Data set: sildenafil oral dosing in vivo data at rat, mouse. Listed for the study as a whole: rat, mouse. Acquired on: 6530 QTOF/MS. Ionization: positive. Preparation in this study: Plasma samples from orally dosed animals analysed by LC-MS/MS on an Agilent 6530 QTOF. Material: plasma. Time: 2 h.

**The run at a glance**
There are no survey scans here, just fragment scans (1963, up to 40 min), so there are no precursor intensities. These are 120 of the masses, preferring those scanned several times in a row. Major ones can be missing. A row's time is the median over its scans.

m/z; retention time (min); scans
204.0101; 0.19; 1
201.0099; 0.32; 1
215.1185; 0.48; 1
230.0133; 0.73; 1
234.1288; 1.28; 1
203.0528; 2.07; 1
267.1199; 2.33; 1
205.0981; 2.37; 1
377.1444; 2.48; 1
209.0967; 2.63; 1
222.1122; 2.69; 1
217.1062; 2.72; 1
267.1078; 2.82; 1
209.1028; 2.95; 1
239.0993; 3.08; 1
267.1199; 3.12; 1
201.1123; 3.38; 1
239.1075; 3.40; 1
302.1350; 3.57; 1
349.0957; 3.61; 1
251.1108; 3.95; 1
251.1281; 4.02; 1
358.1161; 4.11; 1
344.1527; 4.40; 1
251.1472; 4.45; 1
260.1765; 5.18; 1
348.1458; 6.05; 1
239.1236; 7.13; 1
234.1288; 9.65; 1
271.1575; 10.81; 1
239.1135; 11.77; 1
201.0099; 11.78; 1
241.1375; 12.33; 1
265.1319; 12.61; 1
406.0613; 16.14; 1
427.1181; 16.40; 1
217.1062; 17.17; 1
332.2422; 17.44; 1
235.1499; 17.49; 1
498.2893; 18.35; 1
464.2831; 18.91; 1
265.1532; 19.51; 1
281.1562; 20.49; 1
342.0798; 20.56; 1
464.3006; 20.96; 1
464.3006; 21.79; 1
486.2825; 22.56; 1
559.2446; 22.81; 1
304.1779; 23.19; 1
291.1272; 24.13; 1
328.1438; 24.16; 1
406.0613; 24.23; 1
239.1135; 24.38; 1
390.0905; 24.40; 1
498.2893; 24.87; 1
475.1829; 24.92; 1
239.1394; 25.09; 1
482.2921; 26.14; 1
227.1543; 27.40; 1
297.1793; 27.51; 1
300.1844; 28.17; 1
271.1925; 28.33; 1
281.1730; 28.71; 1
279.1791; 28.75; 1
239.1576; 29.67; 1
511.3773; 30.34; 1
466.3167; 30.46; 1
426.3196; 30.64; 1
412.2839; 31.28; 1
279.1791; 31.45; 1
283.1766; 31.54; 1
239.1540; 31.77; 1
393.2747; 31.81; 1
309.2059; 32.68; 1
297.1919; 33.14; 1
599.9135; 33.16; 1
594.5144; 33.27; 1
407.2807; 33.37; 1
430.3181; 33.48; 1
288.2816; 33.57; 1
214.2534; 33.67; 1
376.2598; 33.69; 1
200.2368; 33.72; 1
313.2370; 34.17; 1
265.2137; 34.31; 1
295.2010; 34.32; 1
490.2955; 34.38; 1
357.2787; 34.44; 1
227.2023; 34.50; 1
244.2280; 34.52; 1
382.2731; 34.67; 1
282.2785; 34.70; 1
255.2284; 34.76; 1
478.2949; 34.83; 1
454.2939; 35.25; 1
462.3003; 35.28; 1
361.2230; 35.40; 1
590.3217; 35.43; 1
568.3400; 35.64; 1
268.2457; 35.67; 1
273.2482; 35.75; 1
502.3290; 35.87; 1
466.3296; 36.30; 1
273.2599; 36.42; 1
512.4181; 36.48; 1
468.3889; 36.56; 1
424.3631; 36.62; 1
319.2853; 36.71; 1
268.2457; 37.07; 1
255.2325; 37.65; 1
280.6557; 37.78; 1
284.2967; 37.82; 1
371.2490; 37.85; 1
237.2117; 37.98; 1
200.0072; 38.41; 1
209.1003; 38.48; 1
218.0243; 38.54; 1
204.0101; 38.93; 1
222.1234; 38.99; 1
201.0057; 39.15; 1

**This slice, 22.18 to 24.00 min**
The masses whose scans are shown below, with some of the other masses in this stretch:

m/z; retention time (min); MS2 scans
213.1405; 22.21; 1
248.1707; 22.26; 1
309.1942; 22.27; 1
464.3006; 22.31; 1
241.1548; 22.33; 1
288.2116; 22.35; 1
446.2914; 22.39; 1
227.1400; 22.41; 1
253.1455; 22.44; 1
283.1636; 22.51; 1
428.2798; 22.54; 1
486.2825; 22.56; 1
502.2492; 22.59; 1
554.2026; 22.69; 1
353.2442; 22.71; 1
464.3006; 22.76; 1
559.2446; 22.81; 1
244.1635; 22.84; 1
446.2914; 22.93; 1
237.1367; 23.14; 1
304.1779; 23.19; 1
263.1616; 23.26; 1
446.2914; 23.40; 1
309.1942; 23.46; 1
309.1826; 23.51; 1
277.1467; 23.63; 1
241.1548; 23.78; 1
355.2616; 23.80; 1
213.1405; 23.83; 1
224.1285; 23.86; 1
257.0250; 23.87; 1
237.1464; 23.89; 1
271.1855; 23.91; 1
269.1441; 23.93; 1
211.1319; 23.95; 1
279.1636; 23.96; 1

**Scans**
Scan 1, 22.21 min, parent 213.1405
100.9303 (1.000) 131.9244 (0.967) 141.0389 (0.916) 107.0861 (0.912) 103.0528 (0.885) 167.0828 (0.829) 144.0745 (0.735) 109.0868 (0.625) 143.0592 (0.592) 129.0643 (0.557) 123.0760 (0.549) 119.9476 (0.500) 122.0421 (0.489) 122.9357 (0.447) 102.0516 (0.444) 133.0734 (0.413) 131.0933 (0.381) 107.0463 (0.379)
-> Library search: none. No confident formula. By mass alone: 107.0861 C8H11+.

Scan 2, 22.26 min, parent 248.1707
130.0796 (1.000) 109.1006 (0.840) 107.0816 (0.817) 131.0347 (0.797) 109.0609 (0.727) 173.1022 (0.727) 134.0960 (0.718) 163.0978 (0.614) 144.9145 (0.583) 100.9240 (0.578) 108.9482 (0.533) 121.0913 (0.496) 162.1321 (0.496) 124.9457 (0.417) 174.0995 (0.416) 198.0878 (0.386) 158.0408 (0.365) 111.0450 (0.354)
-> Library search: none. No confident formula.

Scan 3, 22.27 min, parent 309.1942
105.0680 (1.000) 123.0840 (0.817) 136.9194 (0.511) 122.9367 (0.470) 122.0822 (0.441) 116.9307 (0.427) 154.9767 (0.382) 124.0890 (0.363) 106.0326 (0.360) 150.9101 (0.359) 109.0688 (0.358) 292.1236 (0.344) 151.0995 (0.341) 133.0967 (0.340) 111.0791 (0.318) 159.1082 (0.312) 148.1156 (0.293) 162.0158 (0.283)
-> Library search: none. No confident formula. By mass alone: 133.0967 C5H13N2O2+, 122.0822 C4H12NO3+.

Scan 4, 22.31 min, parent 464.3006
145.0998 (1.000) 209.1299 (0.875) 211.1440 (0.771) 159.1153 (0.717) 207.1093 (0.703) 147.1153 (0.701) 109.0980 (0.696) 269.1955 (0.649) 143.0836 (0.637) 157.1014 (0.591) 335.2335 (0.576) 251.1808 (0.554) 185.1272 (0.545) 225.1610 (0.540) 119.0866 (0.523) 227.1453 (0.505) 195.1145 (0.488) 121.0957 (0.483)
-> Ion formula C26H42NO6+; adduct and structure open. This scan alone may not settle the call. Some main peaks are unassigned, so the spectrum may be mixed.

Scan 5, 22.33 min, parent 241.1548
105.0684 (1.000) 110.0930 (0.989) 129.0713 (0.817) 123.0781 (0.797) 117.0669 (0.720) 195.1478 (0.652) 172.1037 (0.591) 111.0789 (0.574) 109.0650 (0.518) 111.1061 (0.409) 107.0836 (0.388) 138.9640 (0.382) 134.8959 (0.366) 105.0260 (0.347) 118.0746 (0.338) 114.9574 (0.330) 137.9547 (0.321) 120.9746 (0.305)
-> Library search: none. No confident formula. Mass differences fit CH2O2 to 195.1478.

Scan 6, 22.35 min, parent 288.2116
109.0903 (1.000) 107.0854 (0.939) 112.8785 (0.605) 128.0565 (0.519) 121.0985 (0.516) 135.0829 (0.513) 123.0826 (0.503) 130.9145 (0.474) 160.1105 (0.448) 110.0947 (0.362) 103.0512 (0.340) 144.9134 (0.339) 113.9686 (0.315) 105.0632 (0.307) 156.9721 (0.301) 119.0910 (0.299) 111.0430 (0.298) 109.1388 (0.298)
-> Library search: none. No confident formula.

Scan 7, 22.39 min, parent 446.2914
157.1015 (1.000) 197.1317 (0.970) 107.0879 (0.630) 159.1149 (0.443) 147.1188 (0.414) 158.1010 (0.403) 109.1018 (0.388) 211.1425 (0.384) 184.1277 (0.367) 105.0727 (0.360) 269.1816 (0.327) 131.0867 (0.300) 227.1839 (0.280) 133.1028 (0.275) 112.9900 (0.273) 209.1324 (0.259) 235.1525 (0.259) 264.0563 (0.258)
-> Ion formula C26H40NO5+; adduct and structure open. Some main peaks are unassigned, so the spectrum may be mixed.

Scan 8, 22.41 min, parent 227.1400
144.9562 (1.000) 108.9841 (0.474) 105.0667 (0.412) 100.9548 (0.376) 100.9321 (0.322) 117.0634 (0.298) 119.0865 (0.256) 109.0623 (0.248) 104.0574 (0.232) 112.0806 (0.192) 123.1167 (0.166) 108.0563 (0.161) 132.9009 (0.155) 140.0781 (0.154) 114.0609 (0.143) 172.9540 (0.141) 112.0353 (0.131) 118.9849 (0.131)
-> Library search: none. No confident formula. By mass alone: 123.1167 C9H15+, 119.0865 C9H11+.

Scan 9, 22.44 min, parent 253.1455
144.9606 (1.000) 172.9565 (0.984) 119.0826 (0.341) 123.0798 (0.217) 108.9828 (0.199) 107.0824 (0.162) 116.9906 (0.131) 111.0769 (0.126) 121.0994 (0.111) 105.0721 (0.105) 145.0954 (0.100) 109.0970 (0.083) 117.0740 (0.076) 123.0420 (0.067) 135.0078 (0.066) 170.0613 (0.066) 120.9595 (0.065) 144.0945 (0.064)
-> Best ion formula, uncertain: C14H21O4+. This spectrum alone may not be enough to confirm it. Some main peaks are unassigned, so the spectrum may be mixed.

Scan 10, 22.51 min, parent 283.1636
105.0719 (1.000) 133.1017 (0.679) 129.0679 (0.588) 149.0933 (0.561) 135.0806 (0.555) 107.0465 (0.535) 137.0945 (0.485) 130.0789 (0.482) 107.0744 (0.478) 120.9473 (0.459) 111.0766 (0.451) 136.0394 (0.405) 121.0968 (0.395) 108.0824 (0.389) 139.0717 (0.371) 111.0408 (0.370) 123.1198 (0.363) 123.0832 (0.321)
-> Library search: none. No confident formula. By mass alone: 121.0968 C4H13N2O2+.

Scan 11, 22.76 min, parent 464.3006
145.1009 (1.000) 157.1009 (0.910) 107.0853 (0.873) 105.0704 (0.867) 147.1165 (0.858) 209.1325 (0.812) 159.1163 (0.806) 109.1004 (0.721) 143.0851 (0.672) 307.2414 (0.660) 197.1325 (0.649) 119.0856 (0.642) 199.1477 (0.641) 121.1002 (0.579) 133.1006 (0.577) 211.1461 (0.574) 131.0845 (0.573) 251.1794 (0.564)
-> Ion formula C26H42NO6+; adduct and structure open. Estimated probability 1.00. Likely class: Steroids and steroid derivatives.
Peak formulas, by exact mass: 307.2414 C23H31+ | 251.1794 C19H23+ | 209.1325 C16H17+ | 199.1477 C15H19+ | 197.1325 C15H17+ | 159.1163 C12H15+ | 157.1009 C12H13+ | 147.1165 C11H15+ | 145.1009 C11H13+ | 143.0851 C11H11+ | 133.1006 C10H13+ | 121.1002 C9H13+ | 119.0856 C9H11+ | 109.1004 C8H13+ | 107.0853 C8H11+ | 105.0704 C8H9+

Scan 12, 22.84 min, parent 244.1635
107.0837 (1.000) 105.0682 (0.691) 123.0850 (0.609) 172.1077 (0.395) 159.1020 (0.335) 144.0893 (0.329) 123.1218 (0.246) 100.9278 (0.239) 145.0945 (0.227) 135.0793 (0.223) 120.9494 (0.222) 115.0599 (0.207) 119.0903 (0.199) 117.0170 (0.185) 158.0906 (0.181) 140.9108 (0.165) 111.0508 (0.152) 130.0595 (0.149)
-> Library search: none. No confident formula. By mass alone: 172.1077 C7H14N3O2+.

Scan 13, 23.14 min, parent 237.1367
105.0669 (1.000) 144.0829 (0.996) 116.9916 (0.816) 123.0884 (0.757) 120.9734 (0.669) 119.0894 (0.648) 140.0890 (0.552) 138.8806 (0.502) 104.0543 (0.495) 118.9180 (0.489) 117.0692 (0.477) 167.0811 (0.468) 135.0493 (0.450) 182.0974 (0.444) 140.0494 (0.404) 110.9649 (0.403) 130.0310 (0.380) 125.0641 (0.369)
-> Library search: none. No confident formula. By mass alone: 117.0692 C9H9+.

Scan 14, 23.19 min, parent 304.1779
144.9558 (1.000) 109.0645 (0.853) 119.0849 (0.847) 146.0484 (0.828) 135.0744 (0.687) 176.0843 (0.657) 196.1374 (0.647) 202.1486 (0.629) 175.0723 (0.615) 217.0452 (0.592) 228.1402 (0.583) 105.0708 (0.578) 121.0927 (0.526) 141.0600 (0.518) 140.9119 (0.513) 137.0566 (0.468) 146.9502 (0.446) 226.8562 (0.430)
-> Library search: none. No confident formula. By mass alone: 119.0849 C9H11+, 105.0708 C8H9+.

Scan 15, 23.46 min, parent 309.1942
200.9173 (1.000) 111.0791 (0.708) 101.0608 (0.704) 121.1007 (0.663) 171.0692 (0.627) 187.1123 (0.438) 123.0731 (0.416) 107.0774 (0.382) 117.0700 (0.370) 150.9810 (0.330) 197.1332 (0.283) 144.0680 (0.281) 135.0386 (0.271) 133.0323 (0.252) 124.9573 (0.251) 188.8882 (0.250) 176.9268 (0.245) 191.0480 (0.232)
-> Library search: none. No confident formula. By mass alone: 121.1007 C9H13+, 117.0700 C9H9+, 101.0608 C5H9O2+.

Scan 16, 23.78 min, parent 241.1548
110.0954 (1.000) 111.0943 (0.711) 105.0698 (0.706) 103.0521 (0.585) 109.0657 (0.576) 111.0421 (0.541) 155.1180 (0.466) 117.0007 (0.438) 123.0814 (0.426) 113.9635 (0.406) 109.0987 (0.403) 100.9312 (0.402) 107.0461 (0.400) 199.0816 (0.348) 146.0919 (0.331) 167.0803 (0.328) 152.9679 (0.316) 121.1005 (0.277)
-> Best ion formula, uncertain: C12H21N2O3+. Some main peaks are unassigned, so the spectrum may be mixed.

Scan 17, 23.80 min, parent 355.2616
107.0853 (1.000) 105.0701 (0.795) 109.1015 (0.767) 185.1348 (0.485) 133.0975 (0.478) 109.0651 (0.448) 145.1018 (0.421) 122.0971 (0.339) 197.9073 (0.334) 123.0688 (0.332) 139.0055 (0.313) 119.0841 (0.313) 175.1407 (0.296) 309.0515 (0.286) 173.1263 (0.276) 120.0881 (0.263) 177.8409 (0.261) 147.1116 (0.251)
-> Best ion formula, uncertain: C24H35O2+. This spectrum alone may not be enough to confirm it. Some main peaks are unassigned, so the spectrum may be mixed.

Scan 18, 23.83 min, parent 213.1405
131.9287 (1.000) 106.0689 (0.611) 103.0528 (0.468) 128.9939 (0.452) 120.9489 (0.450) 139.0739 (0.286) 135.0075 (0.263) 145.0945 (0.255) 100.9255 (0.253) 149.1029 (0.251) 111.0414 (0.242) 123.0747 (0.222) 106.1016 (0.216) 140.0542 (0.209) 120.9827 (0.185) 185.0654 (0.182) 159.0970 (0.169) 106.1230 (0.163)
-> Best ion formula, uncertain: C14H17N2+. This spectrum alone may not be enough to confirm it. Some main peaks are unassigned, so the spectrum may be mixed.

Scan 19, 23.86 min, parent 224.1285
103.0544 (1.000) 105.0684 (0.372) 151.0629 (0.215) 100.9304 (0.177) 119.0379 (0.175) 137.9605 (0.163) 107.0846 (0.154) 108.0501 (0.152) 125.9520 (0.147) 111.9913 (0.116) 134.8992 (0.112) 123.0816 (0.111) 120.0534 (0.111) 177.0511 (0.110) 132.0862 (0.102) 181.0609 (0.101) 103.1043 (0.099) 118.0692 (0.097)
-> Best ion formula, uncertain: C12H18NO3+. Some main peaks are unassigned, so the spectrum may be mixed.

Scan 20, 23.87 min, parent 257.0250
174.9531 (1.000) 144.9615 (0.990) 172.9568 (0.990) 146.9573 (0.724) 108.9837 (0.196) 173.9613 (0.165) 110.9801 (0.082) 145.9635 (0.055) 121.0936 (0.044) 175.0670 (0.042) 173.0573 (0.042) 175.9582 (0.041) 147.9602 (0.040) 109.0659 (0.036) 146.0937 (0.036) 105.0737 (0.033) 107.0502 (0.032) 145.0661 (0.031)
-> Likely inorganic or metal-containing ion. Estimated probability 0.80.

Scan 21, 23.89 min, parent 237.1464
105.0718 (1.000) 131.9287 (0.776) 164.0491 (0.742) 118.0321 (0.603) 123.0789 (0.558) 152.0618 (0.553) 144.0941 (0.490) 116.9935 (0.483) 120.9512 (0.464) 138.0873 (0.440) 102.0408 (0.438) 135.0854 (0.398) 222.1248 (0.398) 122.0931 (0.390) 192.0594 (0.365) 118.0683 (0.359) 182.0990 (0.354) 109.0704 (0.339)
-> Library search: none. No confident formula.

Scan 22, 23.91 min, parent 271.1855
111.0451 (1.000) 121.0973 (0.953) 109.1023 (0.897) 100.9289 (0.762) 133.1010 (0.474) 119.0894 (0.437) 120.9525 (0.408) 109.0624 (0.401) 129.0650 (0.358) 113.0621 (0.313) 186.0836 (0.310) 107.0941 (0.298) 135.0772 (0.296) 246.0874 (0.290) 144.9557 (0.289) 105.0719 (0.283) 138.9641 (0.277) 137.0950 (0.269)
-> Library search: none. No confident formula. By mass alone: 109.1023 C8H13+.

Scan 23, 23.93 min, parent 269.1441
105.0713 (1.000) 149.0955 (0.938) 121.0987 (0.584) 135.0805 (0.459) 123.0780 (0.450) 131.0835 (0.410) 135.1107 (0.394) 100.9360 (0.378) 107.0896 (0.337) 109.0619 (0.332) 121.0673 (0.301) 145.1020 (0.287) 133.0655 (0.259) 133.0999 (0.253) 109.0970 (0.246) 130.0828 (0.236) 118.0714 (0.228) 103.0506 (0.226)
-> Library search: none. No confident formula. Mass differences fit C6H10O5 to 107.0896. By mass alone: 145.1020 C11H13+.

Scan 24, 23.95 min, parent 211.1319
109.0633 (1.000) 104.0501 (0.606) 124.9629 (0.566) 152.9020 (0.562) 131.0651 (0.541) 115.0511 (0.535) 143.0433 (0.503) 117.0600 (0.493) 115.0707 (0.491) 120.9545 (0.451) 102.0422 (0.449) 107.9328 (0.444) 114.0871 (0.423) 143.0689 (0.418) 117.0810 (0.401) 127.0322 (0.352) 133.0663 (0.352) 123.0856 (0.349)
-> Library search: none. No confident formula. Mass differences fit C5H8 to 143.0689.

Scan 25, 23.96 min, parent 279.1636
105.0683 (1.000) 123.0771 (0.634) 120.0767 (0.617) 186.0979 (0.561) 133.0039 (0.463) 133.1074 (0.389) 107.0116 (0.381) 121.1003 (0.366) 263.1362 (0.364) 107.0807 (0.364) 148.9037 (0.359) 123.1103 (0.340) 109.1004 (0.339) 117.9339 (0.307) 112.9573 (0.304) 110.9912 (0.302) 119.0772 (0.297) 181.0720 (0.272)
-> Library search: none. No confident formula. By mass alone: 107.0807 C3H11N2O2+.

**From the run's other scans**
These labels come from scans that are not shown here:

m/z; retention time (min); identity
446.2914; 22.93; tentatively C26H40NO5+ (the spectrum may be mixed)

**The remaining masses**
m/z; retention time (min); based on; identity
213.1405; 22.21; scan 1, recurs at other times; unknown (perhaps background, or a peak's tail)
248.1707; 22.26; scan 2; unknown
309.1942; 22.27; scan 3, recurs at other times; unknown (perhaps background, or a peak's tail)
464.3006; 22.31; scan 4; probably C26H42NO6+ (the spectrum may be mixed)
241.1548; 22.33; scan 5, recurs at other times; unknown (perhaps background, or a peak's tail)
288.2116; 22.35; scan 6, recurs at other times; unknown (perhaps background, or a peak's tail)
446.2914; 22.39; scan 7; probably C26H40NO5+ (the spectrum may be mixed)
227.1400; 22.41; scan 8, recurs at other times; unknown (perhaps background, or a peak's tail)
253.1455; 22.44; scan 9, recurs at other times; tentatively C14H21O4+ (the spectrum may be mixed) (perhaps background, or a peak's tail)
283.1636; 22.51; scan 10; unknown
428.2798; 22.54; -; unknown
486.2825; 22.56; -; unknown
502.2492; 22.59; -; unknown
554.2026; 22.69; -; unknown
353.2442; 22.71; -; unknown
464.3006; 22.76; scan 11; C26H42NO6+
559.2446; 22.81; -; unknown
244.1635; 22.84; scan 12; unknown
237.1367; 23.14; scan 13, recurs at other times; unknown (perhaps background, or a peak's tail)
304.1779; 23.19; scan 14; unknown
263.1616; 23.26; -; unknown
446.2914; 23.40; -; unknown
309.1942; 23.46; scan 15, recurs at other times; unknown (perhaps background, or a peak's tail)
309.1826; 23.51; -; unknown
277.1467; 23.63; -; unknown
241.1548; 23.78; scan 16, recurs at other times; tentatively C12H21N2O3+ (the spectrum may be mixed) (perhaps background, or a peak's tail)
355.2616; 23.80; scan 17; tentatively C24H35O2+ (the spectrum may be mixed)
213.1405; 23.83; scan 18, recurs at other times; tentatively C14H17N2+ (the spectrum may be mixed) (perhaps background, or a peak's tail)
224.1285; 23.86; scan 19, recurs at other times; tentatively C12H18NO3+ (the spectrum may be mixed) (perhaps background, or a peak's tail)
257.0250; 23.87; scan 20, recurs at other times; probably an inorganic or metal-containing ion (perhaps background, or a peak's tail)
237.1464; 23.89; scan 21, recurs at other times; unknown (perhaps background, or a peak's tail)
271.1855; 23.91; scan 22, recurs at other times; unknown (perhaps background, or a peak's tail)
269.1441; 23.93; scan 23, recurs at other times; unknown (perhaps background, or a peak's tail)
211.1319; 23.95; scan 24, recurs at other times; unknown (perhaps background, or a peak's tail)
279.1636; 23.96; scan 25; unknown